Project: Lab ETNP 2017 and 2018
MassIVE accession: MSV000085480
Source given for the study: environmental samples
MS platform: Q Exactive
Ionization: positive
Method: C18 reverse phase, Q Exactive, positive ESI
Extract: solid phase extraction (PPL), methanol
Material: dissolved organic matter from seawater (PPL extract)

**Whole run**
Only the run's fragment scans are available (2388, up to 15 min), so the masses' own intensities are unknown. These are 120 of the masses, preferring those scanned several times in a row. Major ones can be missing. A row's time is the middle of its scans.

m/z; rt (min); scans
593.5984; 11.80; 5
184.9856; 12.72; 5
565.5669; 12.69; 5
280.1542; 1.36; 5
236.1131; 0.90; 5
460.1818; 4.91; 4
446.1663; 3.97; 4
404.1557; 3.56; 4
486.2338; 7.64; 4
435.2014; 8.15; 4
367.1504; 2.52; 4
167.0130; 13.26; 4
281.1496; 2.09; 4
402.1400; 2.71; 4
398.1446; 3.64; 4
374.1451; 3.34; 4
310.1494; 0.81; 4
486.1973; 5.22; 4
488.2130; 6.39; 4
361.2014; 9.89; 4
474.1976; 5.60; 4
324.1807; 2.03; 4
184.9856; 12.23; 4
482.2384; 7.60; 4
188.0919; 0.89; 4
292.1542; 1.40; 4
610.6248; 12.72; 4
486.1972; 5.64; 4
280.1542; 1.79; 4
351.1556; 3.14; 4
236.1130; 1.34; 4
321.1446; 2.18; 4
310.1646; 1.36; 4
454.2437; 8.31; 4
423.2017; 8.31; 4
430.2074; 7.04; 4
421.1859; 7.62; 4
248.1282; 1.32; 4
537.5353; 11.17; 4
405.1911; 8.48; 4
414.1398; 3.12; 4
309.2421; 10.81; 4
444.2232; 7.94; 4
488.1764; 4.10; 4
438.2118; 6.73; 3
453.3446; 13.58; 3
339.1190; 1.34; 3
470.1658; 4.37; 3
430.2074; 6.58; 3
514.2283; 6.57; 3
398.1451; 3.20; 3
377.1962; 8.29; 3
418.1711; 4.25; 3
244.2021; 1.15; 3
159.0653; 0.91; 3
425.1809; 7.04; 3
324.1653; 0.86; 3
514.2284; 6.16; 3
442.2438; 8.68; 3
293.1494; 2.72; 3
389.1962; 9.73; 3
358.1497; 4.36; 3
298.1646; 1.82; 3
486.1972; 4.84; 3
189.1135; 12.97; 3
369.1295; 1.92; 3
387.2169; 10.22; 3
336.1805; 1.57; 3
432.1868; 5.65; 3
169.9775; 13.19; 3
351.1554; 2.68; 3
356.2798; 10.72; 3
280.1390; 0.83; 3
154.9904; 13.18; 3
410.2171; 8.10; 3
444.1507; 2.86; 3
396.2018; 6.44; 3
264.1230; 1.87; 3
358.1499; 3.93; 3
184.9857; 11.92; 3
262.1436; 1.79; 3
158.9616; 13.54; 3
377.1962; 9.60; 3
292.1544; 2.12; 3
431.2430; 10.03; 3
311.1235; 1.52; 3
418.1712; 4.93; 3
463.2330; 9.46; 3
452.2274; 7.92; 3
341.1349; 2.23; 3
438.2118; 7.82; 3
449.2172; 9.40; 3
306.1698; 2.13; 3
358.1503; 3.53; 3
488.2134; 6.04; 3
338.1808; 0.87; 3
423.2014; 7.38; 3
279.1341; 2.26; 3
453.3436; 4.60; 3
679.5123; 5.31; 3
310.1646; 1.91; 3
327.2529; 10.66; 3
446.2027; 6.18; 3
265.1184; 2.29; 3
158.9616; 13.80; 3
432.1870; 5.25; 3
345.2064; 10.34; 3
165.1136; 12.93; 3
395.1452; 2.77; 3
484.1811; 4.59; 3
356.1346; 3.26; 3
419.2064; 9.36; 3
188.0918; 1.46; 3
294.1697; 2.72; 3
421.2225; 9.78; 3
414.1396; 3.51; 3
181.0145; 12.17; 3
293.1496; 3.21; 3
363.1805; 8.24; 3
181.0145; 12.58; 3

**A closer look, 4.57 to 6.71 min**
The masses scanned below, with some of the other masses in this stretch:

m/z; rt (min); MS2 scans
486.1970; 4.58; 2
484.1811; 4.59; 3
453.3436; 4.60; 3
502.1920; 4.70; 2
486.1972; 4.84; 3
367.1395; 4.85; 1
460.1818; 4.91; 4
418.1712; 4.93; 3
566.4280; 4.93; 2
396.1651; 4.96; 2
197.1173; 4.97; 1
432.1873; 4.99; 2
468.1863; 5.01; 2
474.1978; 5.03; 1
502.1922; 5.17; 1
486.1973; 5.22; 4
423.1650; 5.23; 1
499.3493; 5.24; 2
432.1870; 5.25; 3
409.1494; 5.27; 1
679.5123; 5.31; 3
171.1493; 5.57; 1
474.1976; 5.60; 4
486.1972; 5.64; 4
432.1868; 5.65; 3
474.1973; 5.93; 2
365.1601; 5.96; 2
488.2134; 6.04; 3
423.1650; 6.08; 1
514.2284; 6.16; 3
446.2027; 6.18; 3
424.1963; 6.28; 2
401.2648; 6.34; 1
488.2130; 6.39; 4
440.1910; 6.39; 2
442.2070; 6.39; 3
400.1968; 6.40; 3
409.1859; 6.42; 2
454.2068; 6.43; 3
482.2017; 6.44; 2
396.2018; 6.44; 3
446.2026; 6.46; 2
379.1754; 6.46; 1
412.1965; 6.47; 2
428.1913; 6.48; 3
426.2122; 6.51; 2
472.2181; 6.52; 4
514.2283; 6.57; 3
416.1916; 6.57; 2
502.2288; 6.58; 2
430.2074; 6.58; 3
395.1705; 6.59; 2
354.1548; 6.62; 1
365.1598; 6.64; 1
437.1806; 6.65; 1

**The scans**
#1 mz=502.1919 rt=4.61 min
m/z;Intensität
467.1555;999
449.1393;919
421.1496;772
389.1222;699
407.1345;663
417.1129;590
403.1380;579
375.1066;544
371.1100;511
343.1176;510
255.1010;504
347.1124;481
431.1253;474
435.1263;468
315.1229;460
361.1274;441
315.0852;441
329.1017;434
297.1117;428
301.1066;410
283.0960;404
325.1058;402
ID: Likely formula C22H28O12 ([M+NH4]+, ion C22H32NO12+).
Peak assignments:
  467.1555 = C22H27O11+ (H2O + NH3 lost)
  421.1496 = C21H25O9+
  407.1345 = C20H23O9+
  403.1380 = C21H23O8+
  389.1222 = C20H21O8+
  375.1066 = C19H19O8+
  361.1274 = C19H21O7+
  343.1176 = C19H19O6+
  325.1058 = C19H17O5+
  255.1010 = C16H15O3+
Chance of each structure for C22H28O12 [M+NH4]+:
  0.24 COC(=O)C12OCC34C(CC(C(C)=O)C(C)(CC(=O)O)C3C(O)C1O)OC(=O)C(OC(C)=O)C24
  0.76 something else

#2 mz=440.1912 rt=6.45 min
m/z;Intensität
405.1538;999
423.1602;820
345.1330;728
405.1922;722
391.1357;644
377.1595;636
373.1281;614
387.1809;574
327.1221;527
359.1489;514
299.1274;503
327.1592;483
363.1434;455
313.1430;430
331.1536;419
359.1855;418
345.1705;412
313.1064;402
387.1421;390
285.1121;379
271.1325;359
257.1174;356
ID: Ion formula C21H30NO9+; adduct and structure open.
Peak assignments:
  405.1538 = C21H25O8+ (H2O + NH3 lost)
  377.1595 = C20H25O7+ (CH5NO2 lost)
  373.1281 = C20H21O7+
  363.1434 = C19H23O7+ (C2H7NO2 lost)
  359.1489 = C20H23O6+
  345.1705 = C20H25O5+ (CH5NO4 lost)
  345.1330 = C19H21O6+
  331.1536 = C19H23O5+
  327.1592 = C20H23O4+
  327.1221 = C19H19O5+
  313.1430 = C19H21O4+
  313.1064 = C18H17O5+
  299.1274 = C18H19O4+
  271.1325 = C17H19O3+
  257.1174 = C16H17O3+

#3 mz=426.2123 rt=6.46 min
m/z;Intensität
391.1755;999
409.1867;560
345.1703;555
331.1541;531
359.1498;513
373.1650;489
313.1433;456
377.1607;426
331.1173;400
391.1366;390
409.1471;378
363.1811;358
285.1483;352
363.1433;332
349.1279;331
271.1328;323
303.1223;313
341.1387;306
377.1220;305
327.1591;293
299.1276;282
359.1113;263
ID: Likely formula C21H28O8 ([M+NH4]+, ion C21H32NO8+).
Peak assignments:
  409.1867 = C21H29O8+ (NH3 lost)
  391.1755 = C21H27O7+ (H2O + NH3 lost)
  377.1607 = C20H25O7+
  373.1650 = C21H25O6+ (2 H2O + NH3 lost)
  363.1811 = C20H27O6+ (CH5NO2 lost)
  363.1433 = C19H23O7+
  359.1498 = C20H23O6+
  349.1279 = C18H21O7+
  345.1703 = C20H25O5+
  341.1387 = C20H21O5+
  331.1541 = C19H23O5+
  331.1173 = C18H19O6+
  327.1591 = C20H23O4+
  313.1433 = C19H21O4+
  299.1276 = C18H19O4+
  285.1483 = C18H21O3+

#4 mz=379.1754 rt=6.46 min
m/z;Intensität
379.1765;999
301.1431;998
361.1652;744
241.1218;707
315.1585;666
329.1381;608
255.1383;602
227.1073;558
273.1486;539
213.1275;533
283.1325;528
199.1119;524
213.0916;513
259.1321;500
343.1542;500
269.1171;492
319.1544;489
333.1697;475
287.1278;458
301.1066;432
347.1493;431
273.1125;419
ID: Ion formula C20H27O7+; adduct and structure open.
Peak assignments:
  379.1765 = precursor
  361.1652 = C20H25O6+ (H2O lost)
  347.1493 = C19H23O6+ (CH4O lost)
  343.1542 = C20H23O5+ (2 H2O lost)
  333.1697 = C19H25O5+ (CH2O2 lost)
  329.1381 = C19H21O5+
  319.1544 = C18H23O5+ (C2H4O2 lost)
  315.1585 = C19H23O4+ (CH2O2 + H2O lost)
  301.1431 = C18H21O4+ (C2H6O3 lost)
  301.1066 = C17H17O5+
  287.1278 = C17H19O4+ (C3H8O3 lost)
  283.1325 = C18H19O3+
  273.1486 = C17H21O3+
  273.1125 = C16H17O4+
  269.1171 = C17H17O3+
  259.1321 = C16H19O3+
  255.1383 = C17H19O2+
  241.1218 = C16H17O2+
  227.1073 = C15H15O2+
  213.1275 = C15H17O+
  213.0916 = C14H13O2+
  199.1119 = C14H15O+

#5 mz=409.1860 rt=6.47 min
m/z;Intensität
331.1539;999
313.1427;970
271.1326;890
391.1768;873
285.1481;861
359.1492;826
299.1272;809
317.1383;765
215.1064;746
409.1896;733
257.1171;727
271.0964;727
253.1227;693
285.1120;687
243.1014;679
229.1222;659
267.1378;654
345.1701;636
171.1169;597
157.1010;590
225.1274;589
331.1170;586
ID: Likely formula C21H28O8 ([M+H]+, ion C21H29O8+).
Peak assignments:
  409.1896 = precursor
  359.1492 = C20H23O6+
  345.1701 = C20H25O5+ (CH2O2 + H2O lost)
  331.1539 = C19H23O5+ (C2H6O3 lost)
  331.1170 = C18H19O6+
  317.1383 = C18H21O5+ (C3H8O3 lost)
  313.1427 = C19H21O4+
  299.1272 = C18H19O4+
  285.1481 = C18H21O3+
  271.1326 = C17H19O3+
  267.1378 = C18H19O2+
  257.1171 = C16H17O3+
  243.1014 = C15H15O3+
  229.1222 = C15H17O2+
  225.1274 = C16H17O+
  215.1064 = C14H15O2+
  171.1169 = C13H15+
  157.1010 = C12H13+

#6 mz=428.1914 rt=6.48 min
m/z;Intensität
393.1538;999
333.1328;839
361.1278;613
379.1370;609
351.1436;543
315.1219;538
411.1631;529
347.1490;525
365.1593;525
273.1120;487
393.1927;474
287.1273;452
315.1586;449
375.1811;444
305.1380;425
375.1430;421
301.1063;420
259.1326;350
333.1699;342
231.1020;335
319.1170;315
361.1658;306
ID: Likely formula C20H26O9 ([M+NH4]+, ion C20H30NO9+).
Peak assignments:
  393.1538 = C20H25O8+ (H2O + NH3 lost)
  375.1430 = C20H23O7+ (2 H2O + NH3 lost)
  365.1593 = C19H25O7+ (CH5NO2 lost)
  361.1278 = C19H21O7+
  351.1436 = C18H23O7+ (C2H7NO2 lost)
  347.1490 = C19H23O6+
  333.1699 = C19H25O5+ (CH5NO4 lost)
  333.1328 = C18H21O6+
  319.1170 = C17H19O6+
  315.1586 = C19H23O4+
  315.1219 = C18H19O5+
  305.1380 = C17H21O5+
  301.1063 = C17H17O5+
  287.1273 = C17H19O4+
  259.1326 = C16H19O3+
  231.1020 = C14H15O3+

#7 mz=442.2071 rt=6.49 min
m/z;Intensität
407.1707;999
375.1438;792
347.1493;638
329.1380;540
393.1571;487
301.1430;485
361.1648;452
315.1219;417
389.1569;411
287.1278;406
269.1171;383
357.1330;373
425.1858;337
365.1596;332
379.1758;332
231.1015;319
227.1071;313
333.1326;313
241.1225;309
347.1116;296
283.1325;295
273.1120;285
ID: Likely formula C21H28O9 ([M+NH4]+, ion C21H32NO9+).
Peak assignments:
  407.1707 = C21H27O8+ (H2O + NH3 lost)
  379.1758 = C20H27O7+ (CH5NO2 lost)
  375.1438 = C20H23O7+
  365.1596 = C19H25O7+ (C2H7NO2 lost)
  361.1648 = C20H25O6+
  357.1330 = C20H21O6+
  347.1493 = C19H23O6+
  347.1116 = C18H19O7+
  333.1326 = C18H21O6+
  329.1380 = C19H21O5+
  315.1219 = C18H19O5+
  301.1430 = C18H21O4+
  283.1325 = C18H19O3+
  241.1225 = C16H17O2+
  231.1015 = C14H15O3+
  227.1071 = C15H15O2+

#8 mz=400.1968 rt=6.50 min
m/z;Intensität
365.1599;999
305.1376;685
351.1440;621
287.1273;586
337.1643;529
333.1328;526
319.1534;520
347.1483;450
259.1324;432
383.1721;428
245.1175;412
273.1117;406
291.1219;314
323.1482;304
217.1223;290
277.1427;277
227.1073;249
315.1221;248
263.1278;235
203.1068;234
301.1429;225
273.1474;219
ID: Likely formula C19H26O8 ([M+NH4]+, ion C19H30NO8+).
Peak assignments:
  365.1599 = C19H25O7+ (H2O + NH3 lost)
  351.1440 = C18H23O7+
  347.1483 = C19H23O6+ (2 H2O + NH3 lost)
  337.1643 = C18H25O6+ (CH5NO2 lost)
  333.1328 = C18H21O6+
  323.1482 = C17H23O6+ (C2H7NO2 lost)
  319.1534 = C18H23O5+
  315.1221 = C18H19O5+
  305.1376 = C17H21O5+
  301.1429 = C18H21O4+
  291.1219 = C16H19O5+
  287.1273 = C17H19O4+
  277.1427 = C16H21O4+
  273.1117 = C16H17O4+
  263.1278 = C15H19O4+
  259.1324 = C16H19O3+
  217.1223 = C14H17O2+
  203.1068 = C13H15O2+

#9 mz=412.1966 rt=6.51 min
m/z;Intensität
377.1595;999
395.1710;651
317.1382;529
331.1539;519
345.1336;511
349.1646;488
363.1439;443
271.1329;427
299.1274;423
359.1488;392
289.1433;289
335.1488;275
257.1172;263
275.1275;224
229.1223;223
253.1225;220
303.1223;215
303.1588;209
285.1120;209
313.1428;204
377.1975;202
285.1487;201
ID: Likely formula C20H26O8 ([M+NH4]+, ion C20H30NO8+).
Peak assignments:
  395.1710 = C20H27O8+ (NH3 lost)
  377.1595 = C20H25O7+ (H2O + NH3 lost)
  363.1439 = C19H23O7+
  359.1488 = C20H23O6+ (2 H2O + NH3 lost)
  349.1646 = C19H25O6+ (CH5NO2 lost)
  345.1336 = C19H21O6+
  335.1488 = C18H23O6+ (C2H7NO2 lost)
  331.1539 = C19H23O5+
  317.1382 = C18H21O5+
  313.1428 = C19H21O4+
  303.1588 = C18H23O4+
  303.1223 = C17H19O5+
  299.1274 = C18H19O4+
  289.1433 = C17H21O4+
  285.1487 = C18H21O3+
  285.1120 = C17H17O4+
  275.1275 = C16H19O4+
  271.1329 = C17H19O3+
  253.1225 = C17H17O2+
  229.1223 = C15H17O2+

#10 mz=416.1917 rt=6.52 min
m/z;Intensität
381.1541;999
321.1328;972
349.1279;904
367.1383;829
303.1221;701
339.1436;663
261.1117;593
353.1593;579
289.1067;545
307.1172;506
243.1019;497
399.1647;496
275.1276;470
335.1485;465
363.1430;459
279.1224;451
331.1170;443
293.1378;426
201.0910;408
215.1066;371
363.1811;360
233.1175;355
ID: Likely formula C19H26O9 ([M+NH4]+, ion C19H30NO9+).
Peak assignments:
  399.1647 = C19H27O9+ (NH3 lost)
  381.1541 = C19H25O8+ (H2O + NH3 lost)
  367.1383 = C18H23O8+
  363.1430 = C19H23O7+ (2 H2O + NH3 lost)
  353.1593 = C18H25O7+ (CH5NO2 lost)
  349.1279 = C18H21O7+
  339.1436 = C17H23O7+ (C2H7NO2 lost)
  335.1485 = C18H23O6+
  331.1170 = C18H19O6+
  321.1328 = C17H21O6+
  307.1172 = C16H19O6+
  303.1221 = C17H19O5+
  293.1378 = C16H21O5+
  289.1067 = C16H17O5+
  279.1224 = C15H19O5+
  275.1276 = C16H19O4+
  233.1175 = C14H17O3+
  215.1066 = C14H15O2+
  201.0910 = C13H13O2+

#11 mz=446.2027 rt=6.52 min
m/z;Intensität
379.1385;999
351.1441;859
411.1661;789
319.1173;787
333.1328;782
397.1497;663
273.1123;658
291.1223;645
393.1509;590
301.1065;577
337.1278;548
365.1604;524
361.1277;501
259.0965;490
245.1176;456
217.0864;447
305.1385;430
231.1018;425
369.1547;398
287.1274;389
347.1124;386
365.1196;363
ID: Likely formula C20H28O10 ([M+NH4]+, ion C20H32NO10+).
Peak assignments:
  411.1661 = C20H27O9+ (H2O + NH3 lost)
  397.1497 = C19H25O9+
  379.1385 = C19H23O8+
  369.1547 = C18H25O8+ (C2H7NO2 lost)
  365.1604 = C19H25O7+
  361.1277 = C19H21O7+
  351.1441 = C18H23O7+
  347.1124 = C18H19O7+
  337.1278 = C17H21O7+
  333.1328 = C18H21O6+
  319.1173 = C17H19O6+
  305.1385 = C17H21O5+
  301.1065 = C17H17O5+
  287.1274 = C17H19O4+
  245.1176 = C15H17O3+
  231.1018 = C14H15O3+
  217.0864 = C13H13O3+

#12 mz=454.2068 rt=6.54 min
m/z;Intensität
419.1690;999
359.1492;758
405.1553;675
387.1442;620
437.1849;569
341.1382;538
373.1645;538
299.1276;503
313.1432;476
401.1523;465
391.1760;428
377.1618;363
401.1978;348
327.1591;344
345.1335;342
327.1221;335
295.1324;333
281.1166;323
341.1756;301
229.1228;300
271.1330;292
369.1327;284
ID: Likely formula C22H28O9 ([M+NH4]+, ion C22H32NO9+).
Peak assignments:
  419.1690 = C22H27O8+ (H2O + NH3 lost)
  405.1553 = C21H25O8+
  391.1760 = C21H27O7+ (CH5NO2 lost)
  387.1442 = C21H23O7+
  373.1645 = C21H25O6+
  369.1327 = C21H21O6+
  359.1492 = C20H23O6+
  345.1335 = C19H21O6+
  341.1756 = C21H25O4+
  341.1382 = C20H21O5+
  327.1591 = C20H23O4+
  327.1221 = C19H19O5+
  313.1432 = C19H21O4+
  295.1324 = C19H19O3+
  271.1330 = C17H19O3+
  229.1228 = C15H17O2+

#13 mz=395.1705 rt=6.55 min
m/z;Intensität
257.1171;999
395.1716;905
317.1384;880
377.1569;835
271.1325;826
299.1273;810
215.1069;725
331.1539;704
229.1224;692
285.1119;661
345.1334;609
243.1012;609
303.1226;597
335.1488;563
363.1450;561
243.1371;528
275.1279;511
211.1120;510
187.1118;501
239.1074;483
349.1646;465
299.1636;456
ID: Likely formula C20H26O8 ([M+H]+, ion C20H27O8+).
Peak assignments:
  395.1716 = precursor
  363.1450 = C19H23O7+ (CH4O lost)
  349.1646 = C19H25O6+ (CH2O2 lost)
  345.1334 = C19H21O6+
  335.1488 = C18H23O6+ (C2H4O2 lost)
  331.1539 = C19H23O5+ (CH2O2 + H2O lost)
  317.1384 = C18H21O5+ (C2H6O3 lost)
  303.1226 = C17H19O5+ (C3H8O3 lost)
  299.1636 = C19H23O3+ (CH4O5 lost)
  299.1273 = C18H19O4+
  285.1119 = C17H17O4+
  275.1279 = C16H19O4+
  271.1325 = C17H19O3+
  257.1171 = C16H17O3+
  243.1371 = C16H19O2+
  243.1012 = C15H15O3+
  229.1224 = C15H17O2+
  215.1069 = C14H15O2+
  211.1120 = C15H15O+
  187.1118 = C13H15O+

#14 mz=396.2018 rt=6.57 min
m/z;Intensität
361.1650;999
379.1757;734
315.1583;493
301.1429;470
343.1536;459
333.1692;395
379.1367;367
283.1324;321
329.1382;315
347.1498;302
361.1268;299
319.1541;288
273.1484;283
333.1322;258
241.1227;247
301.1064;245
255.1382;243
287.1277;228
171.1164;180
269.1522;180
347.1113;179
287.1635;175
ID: Likely formula C20H26O7 ([M+NH4]+, ion C20H30NO7+).
Peak assignments:
  379.1757 = C20H27O7+ (NH3 lost)
  361.1650 = C20H25O6+ (H2O + NH3 lost)
  347.1498 = C19H23O6+
  343.1536 = C20H23O5+ (2 H2O + NH3 lost)
  333.1692 = C19H25O5+ (CH5NO2 lost)
  333.1322 = C18H21O6+
  329.1382 = C19H21O5+
  319.1541 = C18H23O5+ (C2H7NO2 lost)
  315.1583 = C19H23O4+
  301.1429 = C18H21O4+
  301.1064 = C17H17O5+
  287.1635 = C18H23O3+
  287.1277 = C17H19O4+
  283.1324 = C18H19O3+
  273.1484 = C17H21O3+
  255.1382 = C17H19O2+
  171.1164 = C13H15+

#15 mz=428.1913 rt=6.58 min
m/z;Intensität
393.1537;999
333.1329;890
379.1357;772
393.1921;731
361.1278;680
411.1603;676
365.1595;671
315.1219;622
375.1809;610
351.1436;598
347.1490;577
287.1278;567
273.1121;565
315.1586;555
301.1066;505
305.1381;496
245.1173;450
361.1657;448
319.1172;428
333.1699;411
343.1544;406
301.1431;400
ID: Likely formula C20H26O9 ([M+NH4]+, ion C20H30NO9+).
Peak assignments:
  393.1537 = C20H25O8+ (H2O + NH3 lost)
  365.1595 = C19H25O7+ (CH5NO2 lost)
  361.1278 = C19H21O7+
  351.1436 = C18H23O7+ (C2H7NO2 lost)
  347.1490 = C19H23O6+
  333.1699 = C19H25O5+ (CH5NO4 lost)
  333.1329 = C18H21O6+
  319.1172 = C17H19O6+
  315.1586 = C19H23O4+
  315.1219 = C18H19O5+
  305.1381 = C17H21O5+
  301.1431 = C18H21O4+
  301.1066 = C17H17O5+
  287.1278 = C17H19O4+
  245.1173 = C15H17O3+

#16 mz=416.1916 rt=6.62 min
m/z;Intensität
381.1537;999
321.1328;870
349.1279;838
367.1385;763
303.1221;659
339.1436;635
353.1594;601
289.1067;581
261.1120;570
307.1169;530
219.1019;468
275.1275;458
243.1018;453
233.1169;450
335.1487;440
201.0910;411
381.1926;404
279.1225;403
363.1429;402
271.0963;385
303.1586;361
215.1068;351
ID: Likely formula C19H26O9 ([M+NH4]+, ion C19H30NO9+).
Peak assignments:
  381.1537 = C19H25O8+ (H2O + NH3 lost)
  367.1385 = C18H23O8+
  363.1429 = C19H23O7+ (2 H2O + NH3 lost)
  353.1594 = C18H25O7+ (CH5NO2 lost)
  349.1279 = C18H21O7+
  339.1436 = C17H23O7+ (C2H7NO2 lost)
  335.1487 = C18H23O6+
  321.1328 = C17H21O6+
  307.1169 = C16H19O6+
  303.1586 = C18H23O4+
  303.1221 = C17H19O5+
  289.1067 = C16H17O5+
  279.1225 = C15H19O5+
  275.1275 = C16H19O4+
  271.0963 = C16H15O4+
  233.1169 = C14H17O3+
  219.1019 = C13H15O3+
  215.1068 = C14H15O2+
  201.0910 = C13H13O2+

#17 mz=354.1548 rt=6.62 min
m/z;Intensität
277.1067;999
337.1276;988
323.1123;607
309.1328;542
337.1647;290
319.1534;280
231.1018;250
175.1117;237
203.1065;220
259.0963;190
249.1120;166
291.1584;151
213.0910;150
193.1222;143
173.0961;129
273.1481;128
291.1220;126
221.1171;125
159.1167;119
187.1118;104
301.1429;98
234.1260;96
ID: Likely formula C17H20O7 ([M+NH4]+, ion C17H24NO7+).
Peak assignments:
  337.1276 = C17H21O7+ (NH3 lost)
  323.1123 = C16H19O7+ (CH5N lost)
  309.1328 = C16H21O6+ (CH3NO lost)
  291.1220 = C16H19O5+ (CH5NO2 lost)
  277.1067 = C15H17O5+ (C2H7NO2 lost)
  259.0963 = C15H15O4+
  249.1120 = C14H17O4+
  231.1018 = C14H15O3+
  221.1171 = C13H17O3+
  213.0910 = C14H13O2+
  203.1065 = C13H15O2+
  193.1222 = C12H17O2+
  187.1118 = C13H15O+
  175.1117 = C12H15O+
  173.0961 = C12H13O+
  159.1167 = C12H15+

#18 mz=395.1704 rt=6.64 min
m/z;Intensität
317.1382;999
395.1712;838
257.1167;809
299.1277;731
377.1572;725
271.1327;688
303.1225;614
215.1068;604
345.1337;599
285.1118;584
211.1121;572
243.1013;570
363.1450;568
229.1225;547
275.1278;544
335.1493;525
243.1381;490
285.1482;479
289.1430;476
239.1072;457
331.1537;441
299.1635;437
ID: Ion formula C20H27O8+; adduct and structure open.
Peak assignments:
  395.1712 = precursor
  363.1450 = C19H23O7+ (CH4O lost)
  345.1337 = C19H21O6+
  335.1493 = C18H23O6+ (C2H4O2 lost)
  331.1537 = C19H23O5+ (CH2O2 + H2O lost)
  317.1382 = C18H21O5+ (C2H6O3 lost)
  303.1225 = C17H19O5+ (C3H8O3 lost)
  299.1635 = C19H23O3+ (CH4O5 lost)
  299.1277 = C18H19O4+
  289.1430 = C17H21O4+
  285.1482 = C18H21O3+
  285.1118 = C17H17O4+
  275.1278 = C16H19O4+
  271.1327 = C17H19O3+
  257.1167 = C16H17O3+
  243.1381 = C16H19O2+
  243.1013 = C15H15O3+
  229.1225 = C15H17O2+
  215.1068 = C14H15O2+
  211.1121 = C15H15O+

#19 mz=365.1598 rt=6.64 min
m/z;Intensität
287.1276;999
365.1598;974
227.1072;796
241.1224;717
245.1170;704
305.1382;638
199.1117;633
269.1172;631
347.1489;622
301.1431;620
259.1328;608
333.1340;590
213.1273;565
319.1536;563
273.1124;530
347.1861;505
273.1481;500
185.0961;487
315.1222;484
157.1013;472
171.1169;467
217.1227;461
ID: Ion formula C19H25O7+; adduct and structure open.
Peak assignments:
  365.1598 = precursor
  347.1489 = C19H23O6+ (H2O lost)
  333.1340 = C18H21O6+ (CH4O lost)
  319.1536 = C18H23O5+ (CH2O2 lost)
  315.1222 = C18H19O5+
  305.1382 = C17H21O5+ (C2H4O2 lost)
  301.1431 = C18H21O4+ (CH2O2 + H2O lost)
  287.1276 = C17H19O4+ (C2H6O3 lost)
  273.1481 = C17H21O3+ (C2H4O4 lost)
  273.1124 = C16H17O4+ (C3H8O3 lost)
  269.1172 = C17H17O3+
  259.1328 = C16H19O3+
  245.1170 = C15H17O3+
  241.1224 = C16H17O2+
  227.1072 = C15H15O2+
  217.1227 = C14H17O2+
  213.1273 = C15H17O+
  199.1117 = C14H15O+
  185.0961 = C13H13O+
  171.1169 = C13H15+
  157.1013 = C12H13+

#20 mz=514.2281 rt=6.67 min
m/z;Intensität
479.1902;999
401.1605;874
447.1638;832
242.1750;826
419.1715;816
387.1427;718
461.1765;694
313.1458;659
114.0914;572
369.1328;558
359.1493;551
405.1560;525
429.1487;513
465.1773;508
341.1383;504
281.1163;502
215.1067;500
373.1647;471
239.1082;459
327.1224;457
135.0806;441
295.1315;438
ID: Ion formula C24H36NO11+; adduct and structure open.
Peak assignments:
  479.1902 = C24H31O10+ (H2O + NH3 lost)
  465.1773 = C23H29O10+
  447.1638 = C23H27O9+
  419.1715 = C22H27O8+
  405.1560 = C21H25O8+
  401.1605 = C22H25O7+
  387.1427 = C21H23O7+
  373.1647 = C21H25O6+
  369.1328 = C21H21O6+
  281.1163 = C18H17O3+
  242.1750 = C13H24NO3+
  215.1067 = C14H15O2+
  135.0806 = C9H11O+

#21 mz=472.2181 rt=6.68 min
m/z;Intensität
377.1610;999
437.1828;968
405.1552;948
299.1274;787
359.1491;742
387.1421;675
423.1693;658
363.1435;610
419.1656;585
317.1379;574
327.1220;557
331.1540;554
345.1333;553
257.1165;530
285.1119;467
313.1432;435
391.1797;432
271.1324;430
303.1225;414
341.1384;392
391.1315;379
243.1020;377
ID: Ion formula C22H34NO10+; adduct and structure open.
Peak assignments:
  405.1552 = C21H25O8+
  377.1610 = C20H25O7+
  363.1435 = C19H23O7+
  359.1491 = C20H23O6+
  345.1333 = C19H21O6+
  341.1384 = C20H21O5+
  331.1540 = C19H23O5+
  327.1220 = C19H19O5+
  313.1432 = C19H21O4+
  257.1165 = C16H17O3+
  243.1020 = C15H15O3+

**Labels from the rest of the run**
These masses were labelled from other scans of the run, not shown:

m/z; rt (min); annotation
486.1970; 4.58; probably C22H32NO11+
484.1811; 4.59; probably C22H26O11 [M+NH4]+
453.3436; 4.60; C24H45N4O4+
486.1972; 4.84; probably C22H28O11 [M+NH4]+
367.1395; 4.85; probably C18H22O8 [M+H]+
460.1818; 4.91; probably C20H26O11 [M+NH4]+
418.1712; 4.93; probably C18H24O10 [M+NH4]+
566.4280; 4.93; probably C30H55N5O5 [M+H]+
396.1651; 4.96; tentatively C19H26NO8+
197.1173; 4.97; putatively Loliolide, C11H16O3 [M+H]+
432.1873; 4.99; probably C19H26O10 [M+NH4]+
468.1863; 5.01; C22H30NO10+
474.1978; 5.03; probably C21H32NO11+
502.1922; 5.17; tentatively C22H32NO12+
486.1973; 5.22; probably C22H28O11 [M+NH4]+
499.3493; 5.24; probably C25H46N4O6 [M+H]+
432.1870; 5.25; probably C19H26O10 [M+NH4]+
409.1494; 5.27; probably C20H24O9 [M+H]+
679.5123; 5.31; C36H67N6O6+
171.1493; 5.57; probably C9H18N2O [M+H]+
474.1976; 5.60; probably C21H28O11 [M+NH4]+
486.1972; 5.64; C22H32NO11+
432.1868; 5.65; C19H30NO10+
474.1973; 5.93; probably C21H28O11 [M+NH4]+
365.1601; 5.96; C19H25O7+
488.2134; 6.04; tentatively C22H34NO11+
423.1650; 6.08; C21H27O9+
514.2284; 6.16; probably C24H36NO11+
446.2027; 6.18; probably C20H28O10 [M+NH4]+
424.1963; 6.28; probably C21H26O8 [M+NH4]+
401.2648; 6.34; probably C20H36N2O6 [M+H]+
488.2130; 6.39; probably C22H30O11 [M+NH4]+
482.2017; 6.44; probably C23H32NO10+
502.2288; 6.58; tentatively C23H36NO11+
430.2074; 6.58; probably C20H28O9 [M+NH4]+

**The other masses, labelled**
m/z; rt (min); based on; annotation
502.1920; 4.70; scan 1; probably C22H28O12 [M+NH4]+
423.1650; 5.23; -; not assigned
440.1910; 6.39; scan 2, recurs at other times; C21H30NO9+ (perhaps background, or a peak's tail)
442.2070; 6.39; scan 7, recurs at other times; probably C21H28O9 [M+NH4]+ (perhaps background, or a peak's tail)
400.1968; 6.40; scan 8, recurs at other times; probably C19H26O8 [M+NH4]+ (perhaps background, or a peak's tail)
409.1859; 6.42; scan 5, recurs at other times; probably C21H28O8 [M+H]+ (perhaps background, or a peak's tail)
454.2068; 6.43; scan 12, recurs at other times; probably C22H28O9 [M+NH4]+ (perhaps background, or a peak's tail)
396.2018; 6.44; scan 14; probably C20H26O7 [M+NH4]+
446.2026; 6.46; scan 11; probably C20H28O10 [M+NH4]+
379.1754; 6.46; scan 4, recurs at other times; C20H27O7+ (perhaps background, or a peak's tail)
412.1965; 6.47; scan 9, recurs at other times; probably C20H26O8 [M+NH4]+ (perhaps background, or a peak's tail)
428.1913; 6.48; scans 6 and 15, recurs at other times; probably C20H26O9 [M+NH4]+ (perhaps background, or a peak's tail)
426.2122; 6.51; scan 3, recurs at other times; probably C21H28O8 [M+NH4]+ (perhaps background, or a peak's tail)
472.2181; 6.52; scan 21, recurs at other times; C22H34NO10+ (perhaps background, or a peak's tail)
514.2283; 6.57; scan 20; C24H36NO11+
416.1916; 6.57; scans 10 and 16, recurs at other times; probably C19H26O9 [M+NH4]+ (perhaps background, or a peak's tail)
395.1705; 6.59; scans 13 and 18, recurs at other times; probably C20H26O8 [M+H]+ (perhaps background, or a peak's tail)
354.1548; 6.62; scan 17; probably C17H20O7 [M+NH4]+
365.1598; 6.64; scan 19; C19H25O7+
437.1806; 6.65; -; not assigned